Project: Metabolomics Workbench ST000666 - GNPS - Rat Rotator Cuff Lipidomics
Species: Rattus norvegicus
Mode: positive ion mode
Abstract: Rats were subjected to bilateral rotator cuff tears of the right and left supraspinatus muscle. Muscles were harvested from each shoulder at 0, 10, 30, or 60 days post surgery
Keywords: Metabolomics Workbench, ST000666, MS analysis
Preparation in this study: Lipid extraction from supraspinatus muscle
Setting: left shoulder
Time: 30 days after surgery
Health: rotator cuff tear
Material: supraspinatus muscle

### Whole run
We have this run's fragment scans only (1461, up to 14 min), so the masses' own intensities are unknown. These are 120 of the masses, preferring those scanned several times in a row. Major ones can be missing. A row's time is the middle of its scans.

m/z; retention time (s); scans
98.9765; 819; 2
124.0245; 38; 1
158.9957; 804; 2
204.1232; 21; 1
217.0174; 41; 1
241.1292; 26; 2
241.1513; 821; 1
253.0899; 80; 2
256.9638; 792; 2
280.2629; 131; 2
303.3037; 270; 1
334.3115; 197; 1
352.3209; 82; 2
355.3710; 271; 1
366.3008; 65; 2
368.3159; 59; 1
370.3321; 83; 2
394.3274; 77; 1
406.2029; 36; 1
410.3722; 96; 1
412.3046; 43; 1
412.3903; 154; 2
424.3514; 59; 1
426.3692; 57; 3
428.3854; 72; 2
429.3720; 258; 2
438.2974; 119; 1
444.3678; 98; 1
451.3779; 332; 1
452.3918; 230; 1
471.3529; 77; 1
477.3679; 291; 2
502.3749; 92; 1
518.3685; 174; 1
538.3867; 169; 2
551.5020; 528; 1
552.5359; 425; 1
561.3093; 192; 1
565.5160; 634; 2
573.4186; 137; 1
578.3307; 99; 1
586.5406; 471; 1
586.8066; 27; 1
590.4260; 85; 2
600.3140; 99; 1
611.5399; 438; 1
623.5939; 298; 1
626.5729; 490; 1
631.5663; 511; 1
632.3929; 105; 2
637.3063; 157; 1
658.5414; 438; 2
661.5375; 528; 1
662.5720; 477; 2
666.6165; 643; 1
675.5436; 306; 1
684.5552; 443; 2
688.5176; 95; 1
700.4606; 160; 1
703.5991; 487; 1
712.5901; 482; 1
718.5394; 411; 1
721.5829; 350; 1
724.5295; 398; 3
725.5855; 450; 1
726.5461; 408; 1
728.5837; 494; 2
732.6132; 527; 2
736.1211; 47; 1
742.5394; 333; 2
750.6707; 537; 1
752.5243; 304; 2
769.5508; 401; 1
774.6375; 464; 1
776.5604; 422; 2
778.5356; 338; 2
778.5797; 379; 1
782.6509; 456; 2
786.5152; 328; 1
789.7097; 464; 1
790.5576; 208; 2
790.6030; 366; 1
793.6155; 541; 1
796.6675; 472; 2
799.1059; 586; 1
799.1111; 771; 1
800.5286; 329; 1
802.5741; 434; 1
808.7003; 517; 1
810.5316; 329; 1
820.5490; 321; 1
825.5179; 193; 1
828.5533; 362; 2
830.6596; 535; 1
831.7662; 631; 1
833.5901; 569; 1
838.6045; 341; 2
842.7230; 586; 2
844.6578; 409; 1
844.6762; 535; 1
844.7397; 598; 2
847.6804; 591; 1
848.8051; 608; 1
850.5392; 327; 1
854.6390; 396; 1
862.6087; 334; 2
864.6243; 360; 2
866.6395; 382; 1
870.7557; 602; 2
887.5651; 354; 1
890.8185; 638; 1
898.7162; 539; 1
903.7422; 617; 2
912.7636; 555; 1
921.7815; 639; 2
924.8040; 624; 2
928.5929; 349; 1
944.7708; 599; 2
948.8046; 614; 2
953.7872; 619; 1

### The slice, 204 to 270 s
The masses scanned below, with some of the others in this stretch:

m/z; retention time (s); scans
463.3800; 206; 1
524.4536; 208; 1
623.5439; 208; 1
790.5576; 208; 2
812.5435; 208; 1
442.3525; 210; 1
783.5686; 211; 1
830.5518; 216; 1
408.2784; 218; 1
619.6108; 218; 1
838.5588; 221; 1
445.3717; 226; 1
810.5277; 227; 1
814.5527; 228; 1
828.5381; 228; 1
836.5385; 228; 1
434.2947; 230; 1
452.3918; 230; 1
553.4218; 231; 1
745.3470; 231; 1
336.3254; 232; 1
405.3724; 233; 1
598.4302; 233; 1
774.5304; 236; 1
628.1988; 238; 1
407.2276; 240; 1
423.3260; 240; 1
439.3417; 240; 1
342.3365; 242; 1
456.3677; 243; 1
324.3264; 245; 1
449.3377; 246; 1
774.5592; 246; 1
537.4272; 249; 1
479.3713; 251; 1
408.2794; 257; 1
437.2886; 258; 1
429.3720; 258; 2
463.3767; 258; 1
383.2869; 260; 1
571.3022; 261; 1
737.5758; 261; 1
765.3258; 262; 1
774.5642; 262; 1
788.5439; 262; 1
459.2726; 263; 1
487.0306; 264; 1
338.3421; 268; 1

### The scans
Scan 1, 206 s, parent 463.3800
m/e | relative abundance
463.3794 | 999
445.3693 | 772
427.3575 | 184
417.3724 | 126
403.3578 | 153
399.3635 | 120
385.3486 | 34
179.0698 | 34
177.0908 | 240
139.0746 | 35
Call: Ion C29H51O4+, likely [M+H]+ of C29H50O4; structure open. (p = 0.87).
Fragment ions:
  139.0746 C8H11O2+
  177.0908 C11H13O2+
  179.0698 C10H11O3+
  385.3486 C27H45O+ (loss of C2H6O3)
  399.3635 C28H47O+ (loss of CH2O2 + H2O)
  403.3578 C27H47O2+ (loss of C2H4O2)
  417.3724 C28H49O2+ (loss of CH2O2)
  427.3575 C29H47O2+ (loss of 2 H2O)
  445.3693 C29H49O3+ (loss of H2O)
  463.3794 precursor
Possible structures for C29H50O4 [M+H]+ (probability):
  12% CC1=C(C)C(=O)C2(CCC(C)(O)CCCC(C)CCCC(C)CCCC(C)C)OC2(C)C1=O
  11% Alpha-Tocospiro A, CC(=O)C1(O)C(C)=C(C)C(=O)C12CCC(C)(CCCC(C)CCCC(C)CCCC(C)C)O2
  11% CC1=C(CCC(C)(O)CCCC(C)CCCC(C)CCCC(C)C)C(=O)C2(C)OC2(C)C1=O
  5% CC(=O)C12OC(C)(CCCC(C)CCCC(C)CCCC(C)C)CCC1(O)C(=O)C(C)=C2C
  3% CC1=C2CCC(C)(CCCC(C)CCCC(C)CCCC(C)C)OC23OC3(C)C(C)(O)C1=O
  58% something else

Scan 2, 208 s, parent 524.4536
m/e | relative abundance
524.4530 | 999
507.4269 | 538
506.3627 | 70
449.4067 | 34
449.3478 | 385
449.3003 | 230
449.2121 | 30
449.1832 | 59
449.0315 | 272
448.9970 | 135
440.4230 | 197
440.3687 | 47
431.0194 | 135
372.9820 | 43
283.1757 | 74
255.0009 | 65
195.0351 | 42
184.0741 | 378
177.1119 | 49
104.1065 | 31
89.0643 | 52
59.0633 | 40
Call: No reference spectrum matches. No formula scored well. Losses from the precursor: NH3 to 507.4269. By mass alone: 104.1065 C5H14NO+.

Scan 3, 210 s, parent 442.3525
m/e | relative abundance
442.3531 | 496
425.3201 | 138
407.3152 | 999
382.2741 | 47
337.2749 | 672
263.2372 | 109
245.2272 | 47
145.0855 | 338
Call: Best ion formula, uncertain: C25H48NO5+.
Fragment ions:
  145.0855 C7H13O3+
  263.2372 C18H31O+
  337.2749 C21H37O3+
  407.3152 C25H43O4+ (loss of H2O + NH3)
  442.3531 precursor

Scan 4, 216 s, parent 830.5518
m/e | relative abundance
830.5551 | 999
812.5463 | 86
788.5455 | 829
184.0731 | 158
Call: Best ion formula, uncertain: C44H81NO11P+. This scan alone may not settle the call. (p = 0.67).
Fragment ions:
  184.0731 C5H15NO4P+
  788.5455 C42H79NO10P+ (loss of C2H2O)
  812.5463 C44H79NO10P+ (loss of H2O)
  830.5551 precursor

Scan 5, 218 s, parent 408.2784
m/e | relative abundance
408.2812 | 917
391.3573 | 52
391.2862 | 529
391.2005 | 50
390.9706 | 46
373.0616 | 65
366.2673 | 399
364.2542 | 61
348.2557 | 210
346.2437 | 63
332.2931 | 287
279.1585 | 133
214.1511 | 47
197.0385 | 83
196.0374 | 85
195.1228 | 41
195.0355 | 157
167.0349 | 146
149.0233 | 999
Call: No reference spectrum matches. No formula scored well. Losses from the precursor: C2H2O to 366.2673, C2H4O2 to 348.2557.

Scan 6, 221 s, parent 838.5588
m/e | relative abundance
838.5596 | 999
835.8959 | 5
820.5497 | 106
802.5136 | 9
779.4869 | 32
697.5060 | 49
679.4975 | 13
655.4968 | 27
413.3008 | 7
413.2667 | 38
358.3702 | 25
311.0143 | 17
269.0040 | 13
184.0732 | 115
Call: Ion C46H81NO10P+, likely [M+H]+ of C46H80NO10P; structure open. (p = 0.74). Likely class: Glycerophospholipids.
Fragment ions:
  184.0732 C5H15NO4P+
  358.3702 C22H48NO2+
  413.2667 C19H42O7P+
  679.4975 C43H67O6+
  779.4869 C43H72O10P+ (loss of C3H9N)
  820.5497 C46H79NO9P+ (loss of H2O)
  838.5596 precursor

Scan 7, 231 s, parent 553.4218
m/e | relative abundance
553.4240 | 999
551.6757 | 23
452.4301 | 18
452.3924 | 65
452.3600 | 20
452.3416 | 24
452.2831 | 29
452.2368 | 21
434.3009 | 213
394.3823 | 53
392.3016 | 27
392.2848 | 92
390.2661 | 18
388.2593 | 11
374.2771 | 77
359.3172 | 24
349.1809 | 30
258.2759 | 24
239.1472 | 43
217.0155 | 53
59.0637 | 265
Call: Best ion formula, uncertain: C31H57N2O6+. Another ion of the same compound would help confirm this.

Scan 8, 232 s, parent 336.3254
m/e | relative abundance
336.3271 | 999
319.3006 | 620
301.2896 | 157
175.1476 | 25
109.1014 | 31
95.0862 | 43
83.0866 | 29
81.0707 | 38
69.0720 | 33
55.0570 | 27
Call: Ion formula C22H42NO+; adduct and structure open. (p = 0.99).
Fragment ions:
  81.0707 C6H9+
  83.0866 C6H11+
  95.0862 C7H11+
  109.1014 C8H13+
  175.1476 C13H19+
  301.2896 C22H37+ (loss of H2O + NH3)
  319.3006 C22H39O+ (loss of NH3)
  336.3271 precursor

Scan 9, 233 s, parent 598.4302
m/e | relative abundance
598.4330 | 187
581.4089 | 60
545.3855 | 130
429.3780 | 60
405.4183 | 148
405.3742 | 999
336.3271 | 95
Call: Ion C33H60NO8+, likely [M+NH4]+ of C33H56O8; structure open. (p = 0.92).
Fragment ions:
  336.3271 C22H42NO+
  405.3742 C27H49O2+
  545.3855 C33H53O6+ (loss of 2 H2O + NH3)
  598.4330 precursor
Possible structures for C33H56O8 [M+NH4]+ (probability):
  21% CCCCCCCCCCCCCCCCCCCCCc1cc(O)cc(OC2OC(C(=O)O)C(O)C(O)C2O)c1 (in silico)
  79% something else

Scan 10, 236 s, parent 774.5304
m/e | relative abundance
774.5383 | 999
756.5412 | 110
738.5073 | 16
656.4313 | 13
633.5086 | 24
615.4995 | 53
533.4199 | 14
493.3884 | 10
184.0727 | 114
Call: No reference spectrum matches. No formula scored well. Losses from the precursor: 2 H2O to 738.5073, C2H8NO4P to 633.5086.

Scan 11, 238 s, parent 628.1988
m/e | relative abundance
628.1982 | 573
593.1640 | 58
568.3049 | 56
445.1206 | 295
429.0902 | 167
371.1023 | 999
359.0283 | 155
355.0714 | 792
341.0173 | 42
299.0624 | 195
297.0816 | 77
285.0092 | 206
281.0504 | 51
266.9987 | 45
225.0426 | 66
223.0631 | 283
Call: Reads as siloxane background ion. (p = 0.95)

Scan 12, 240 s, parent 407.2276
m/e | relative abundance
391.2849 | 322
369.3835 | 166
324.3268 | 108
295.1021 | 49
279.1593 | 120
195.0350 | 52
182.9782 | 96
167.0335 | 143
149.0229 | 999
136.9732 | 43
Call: Best ion formula, uncertain: C20H39O4S2+. This scan alone may not settle the call.

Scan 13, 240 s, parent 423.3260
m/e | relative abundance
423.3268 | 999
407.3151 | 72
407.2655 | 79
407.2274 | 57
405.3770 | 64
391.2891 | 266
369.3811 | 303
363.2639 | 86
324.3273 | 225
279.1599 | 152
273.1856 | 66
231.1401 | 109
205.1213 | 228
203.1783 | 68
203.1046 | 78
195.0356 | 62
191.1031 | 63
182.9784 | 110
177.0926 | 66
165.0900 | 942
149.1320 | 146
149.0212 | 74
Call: Ion formula C29H43O2+; adduct and structure open. This scan alone may not settle the call.

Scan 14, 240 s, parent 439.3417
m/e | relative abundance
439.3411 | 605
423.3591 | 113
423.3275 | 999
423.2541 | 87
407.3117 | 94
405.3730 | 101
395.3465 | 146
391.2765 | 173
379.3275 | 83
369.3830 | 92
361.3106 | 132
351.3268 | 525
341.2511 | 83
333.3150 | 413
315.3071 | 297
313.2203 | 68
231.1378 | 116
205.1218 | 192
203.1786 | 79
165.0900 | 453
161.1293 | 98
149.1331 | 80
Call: Ion formula C26H47O5+; adduct and structure open. This scan alone may not settle the call.

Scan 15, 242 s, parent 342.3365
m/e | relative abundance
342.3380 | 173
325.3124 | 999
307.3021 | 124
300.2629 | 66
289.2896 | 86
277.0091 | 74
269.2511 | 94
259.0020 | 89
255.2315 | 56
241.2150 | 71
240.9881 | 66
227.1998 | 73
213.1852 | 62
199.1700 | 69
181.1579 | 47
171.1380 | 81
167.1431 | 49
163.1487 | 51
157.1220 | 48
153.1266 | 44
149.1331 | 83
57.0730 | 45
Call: Best ion formula, uncertain: C21H44NO2+. Another ion of the same compound would help confirm this.

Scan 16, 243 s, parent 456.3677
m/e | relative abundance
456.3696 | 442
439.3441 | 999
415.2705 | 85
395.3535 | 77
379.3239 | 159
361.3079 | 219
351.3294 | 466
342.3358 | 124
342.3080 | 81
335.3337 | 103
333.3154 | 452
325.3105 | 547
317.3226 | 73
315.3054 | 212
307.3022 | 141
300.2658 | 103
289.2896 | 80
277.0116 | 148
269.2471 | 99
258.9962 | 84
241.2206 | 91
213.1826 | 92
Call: Ion C26H50NO5+, likely [M+NH4]+ of C26H46O5; structure open. This scan alone may not settle the call. (p = 0.87).
Fragment ions:
  269.2471 C17H33O2+
  289.2896 C21H37+
  315.3054 C23H39+
  325.3105 C21H41O2+
  333.3154 C23H41O+
  342.3358 C21H44NO2+
  395.3535 C25H47O3+ (loss of CH3NO2)
  439.3441 C26H47O5+ (loss of NH3)
  456.3696 precursor
Possible structures for C26H46O5 [M+NH4]+ (probability):
  37% CCCCCCCCCCCCCCCCCC=C1CC(CO)(COC(C)=O)OC1=O
  63% something else

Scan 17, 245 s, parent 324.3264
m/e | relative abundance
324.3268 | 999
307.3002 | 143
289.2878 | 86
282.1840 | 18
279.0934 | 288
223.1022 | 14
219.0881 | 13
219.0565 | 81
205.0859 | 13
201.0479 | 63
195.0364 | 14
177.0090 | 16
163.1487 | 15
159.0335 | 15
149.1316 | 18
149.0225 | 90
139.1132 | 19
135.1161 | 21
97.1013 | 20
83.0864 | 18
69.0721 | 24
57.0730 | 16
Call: Best ion formula, uncertain: C21H42NO+. This scan alone may not settle the call.

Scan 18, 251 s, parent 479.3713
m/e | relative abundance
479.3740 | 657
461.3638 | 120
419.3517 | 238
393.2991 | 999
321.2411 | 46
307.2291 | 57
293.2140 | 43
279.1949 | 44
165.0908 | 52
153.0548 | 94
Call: Best ion formula, uncertain: C29H51O5+. This scan alone may not settle the call. (p = 0.76).
Fragment ions:
  153.0548 C8H9O3+
  165.0908 C10H13O2+
  279.1949 C17H27O3+
  321.2411 C20H33O3+
  393.2991 C24H41O4+ (loss of C5H10O)
  419.3517 C27H47O3+ (loss of C2H4O2)
  461.3638 C29H49O4+ (loss of H2O)
  479.3740 precursor

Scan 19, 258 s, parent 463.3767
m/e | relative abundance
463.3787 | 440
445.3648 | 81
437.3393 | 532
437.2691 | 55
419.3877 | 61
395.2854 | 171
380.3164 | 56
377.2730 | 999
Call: Best ion formula, uncertain: C29H51O4+. This scan alone may not settle the call. Much of the strong signal is not assigned to this ion.

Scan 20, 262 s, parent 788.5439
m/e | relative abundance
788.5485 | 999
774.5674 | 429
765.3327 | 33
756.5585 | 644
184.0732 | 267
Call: Best ion formula, uncertain: C42H79NO10P+.

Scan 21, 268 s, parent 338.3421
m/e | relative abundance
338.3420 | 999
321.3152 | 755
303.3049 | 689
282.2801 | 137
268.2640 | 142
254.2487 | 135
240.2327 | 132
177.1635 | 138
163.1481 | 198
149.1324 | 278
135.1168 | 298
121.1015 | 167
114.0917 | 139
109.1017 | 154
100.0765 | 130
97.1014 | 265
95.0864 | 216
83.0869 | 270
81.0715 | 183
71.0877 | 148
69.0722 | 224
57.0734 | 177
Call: A weak lead: FA 22:1 amide, C22H43NO, [M+H]+. (p = 0.51).
Fragment ions:
  95.0864 C7H11+
  97.1014 C7H13+
  100.0765 C5H10NO+
  109.1017 C8H13+
  114.0917 C6H12NO+
  121.1015 C9H13+
  135.1168 C10H15+
  149.1324 C11H17+
  163.1481 C12H19+
  177.1635 C13H21+
  240.2327 C15H30NO+ (loss of C7H14)
  254.2487 C16H32NO+ (loss of C6H12)
  268.2640 C17H34NO+ (loss of C5H10)
  282.2801 C18H36NO+ (loss of C4H8)
  303.3049 C22H39+ (loss of H2O + NH3)
  321.3152 C22H41O+ (loss of NH3)
  338.3420 precursor

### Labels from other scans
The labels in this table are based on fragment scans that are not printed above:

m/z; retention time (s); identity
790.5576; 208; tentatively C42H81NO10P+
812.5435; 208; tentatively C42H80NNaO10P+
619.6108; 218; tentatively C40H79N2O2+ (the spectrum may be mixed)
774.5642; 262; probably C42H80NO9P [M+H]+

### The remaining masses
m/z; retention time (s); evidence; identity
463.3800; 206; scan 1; probably C29H50O4 [M+H]+
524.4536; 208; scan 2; unknown
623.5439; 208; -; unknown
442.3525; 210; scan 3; tentatively C25H48NO5+
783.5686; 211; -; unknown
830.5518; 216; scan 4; tentatively C44H81NO11P+
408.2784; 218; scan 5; unknown
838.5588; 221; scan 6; probably C46H80NO10P [M+H]+
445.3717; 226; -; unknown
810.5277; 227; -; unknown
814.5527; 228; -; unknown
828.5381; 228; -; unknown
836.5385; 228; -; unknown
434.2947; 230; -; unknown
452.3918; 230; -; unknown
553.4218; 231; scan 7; tentatively C31H57N2O6+
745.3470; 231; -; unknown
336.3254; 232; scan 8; C22H42NO+
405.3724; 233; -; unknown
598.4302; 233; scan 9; probably C33H56O8 [M+NH4]+
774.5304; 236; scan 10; unknown
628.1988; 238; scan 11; probably a siloxane background ion
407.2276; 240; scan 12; tentatively C20H39O4S2+
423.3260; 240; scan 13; probably C29H43O2+
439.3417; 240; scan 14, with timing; probably [M+H]+ of the molecule that gives 456.3677 (C26H46O5)
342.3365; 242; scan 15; tentatively C21H44NO2+
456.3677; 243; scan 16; probably C26H46O5 [M+NH4]+
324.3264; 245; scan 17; tentatively C21H42NO+
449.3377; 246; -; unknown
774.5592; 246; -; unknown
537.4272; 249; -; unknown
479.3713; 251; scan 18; tentatively C29H51O5+
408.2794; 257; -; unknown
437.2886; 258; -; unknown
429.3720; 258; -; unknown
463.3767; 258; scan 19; tentatively C29H51O4+ (the spectrum may be mixed)
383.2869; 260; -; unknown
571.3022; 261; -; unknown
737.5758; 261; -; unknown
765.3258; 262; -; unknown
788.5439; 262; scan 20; tentatively C42H79NO10P+
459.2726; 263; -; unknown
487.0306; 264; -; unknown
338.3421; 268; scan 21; tentatively FA 22:1 amide, C22H43NO [M+H]+, usually a lab contaminant

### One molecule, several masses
- At 243 s, 2 masses probably come from one molecule, C26H46O5: 456.3677 [M+NH4]+ and 439.3417 [M+H]+.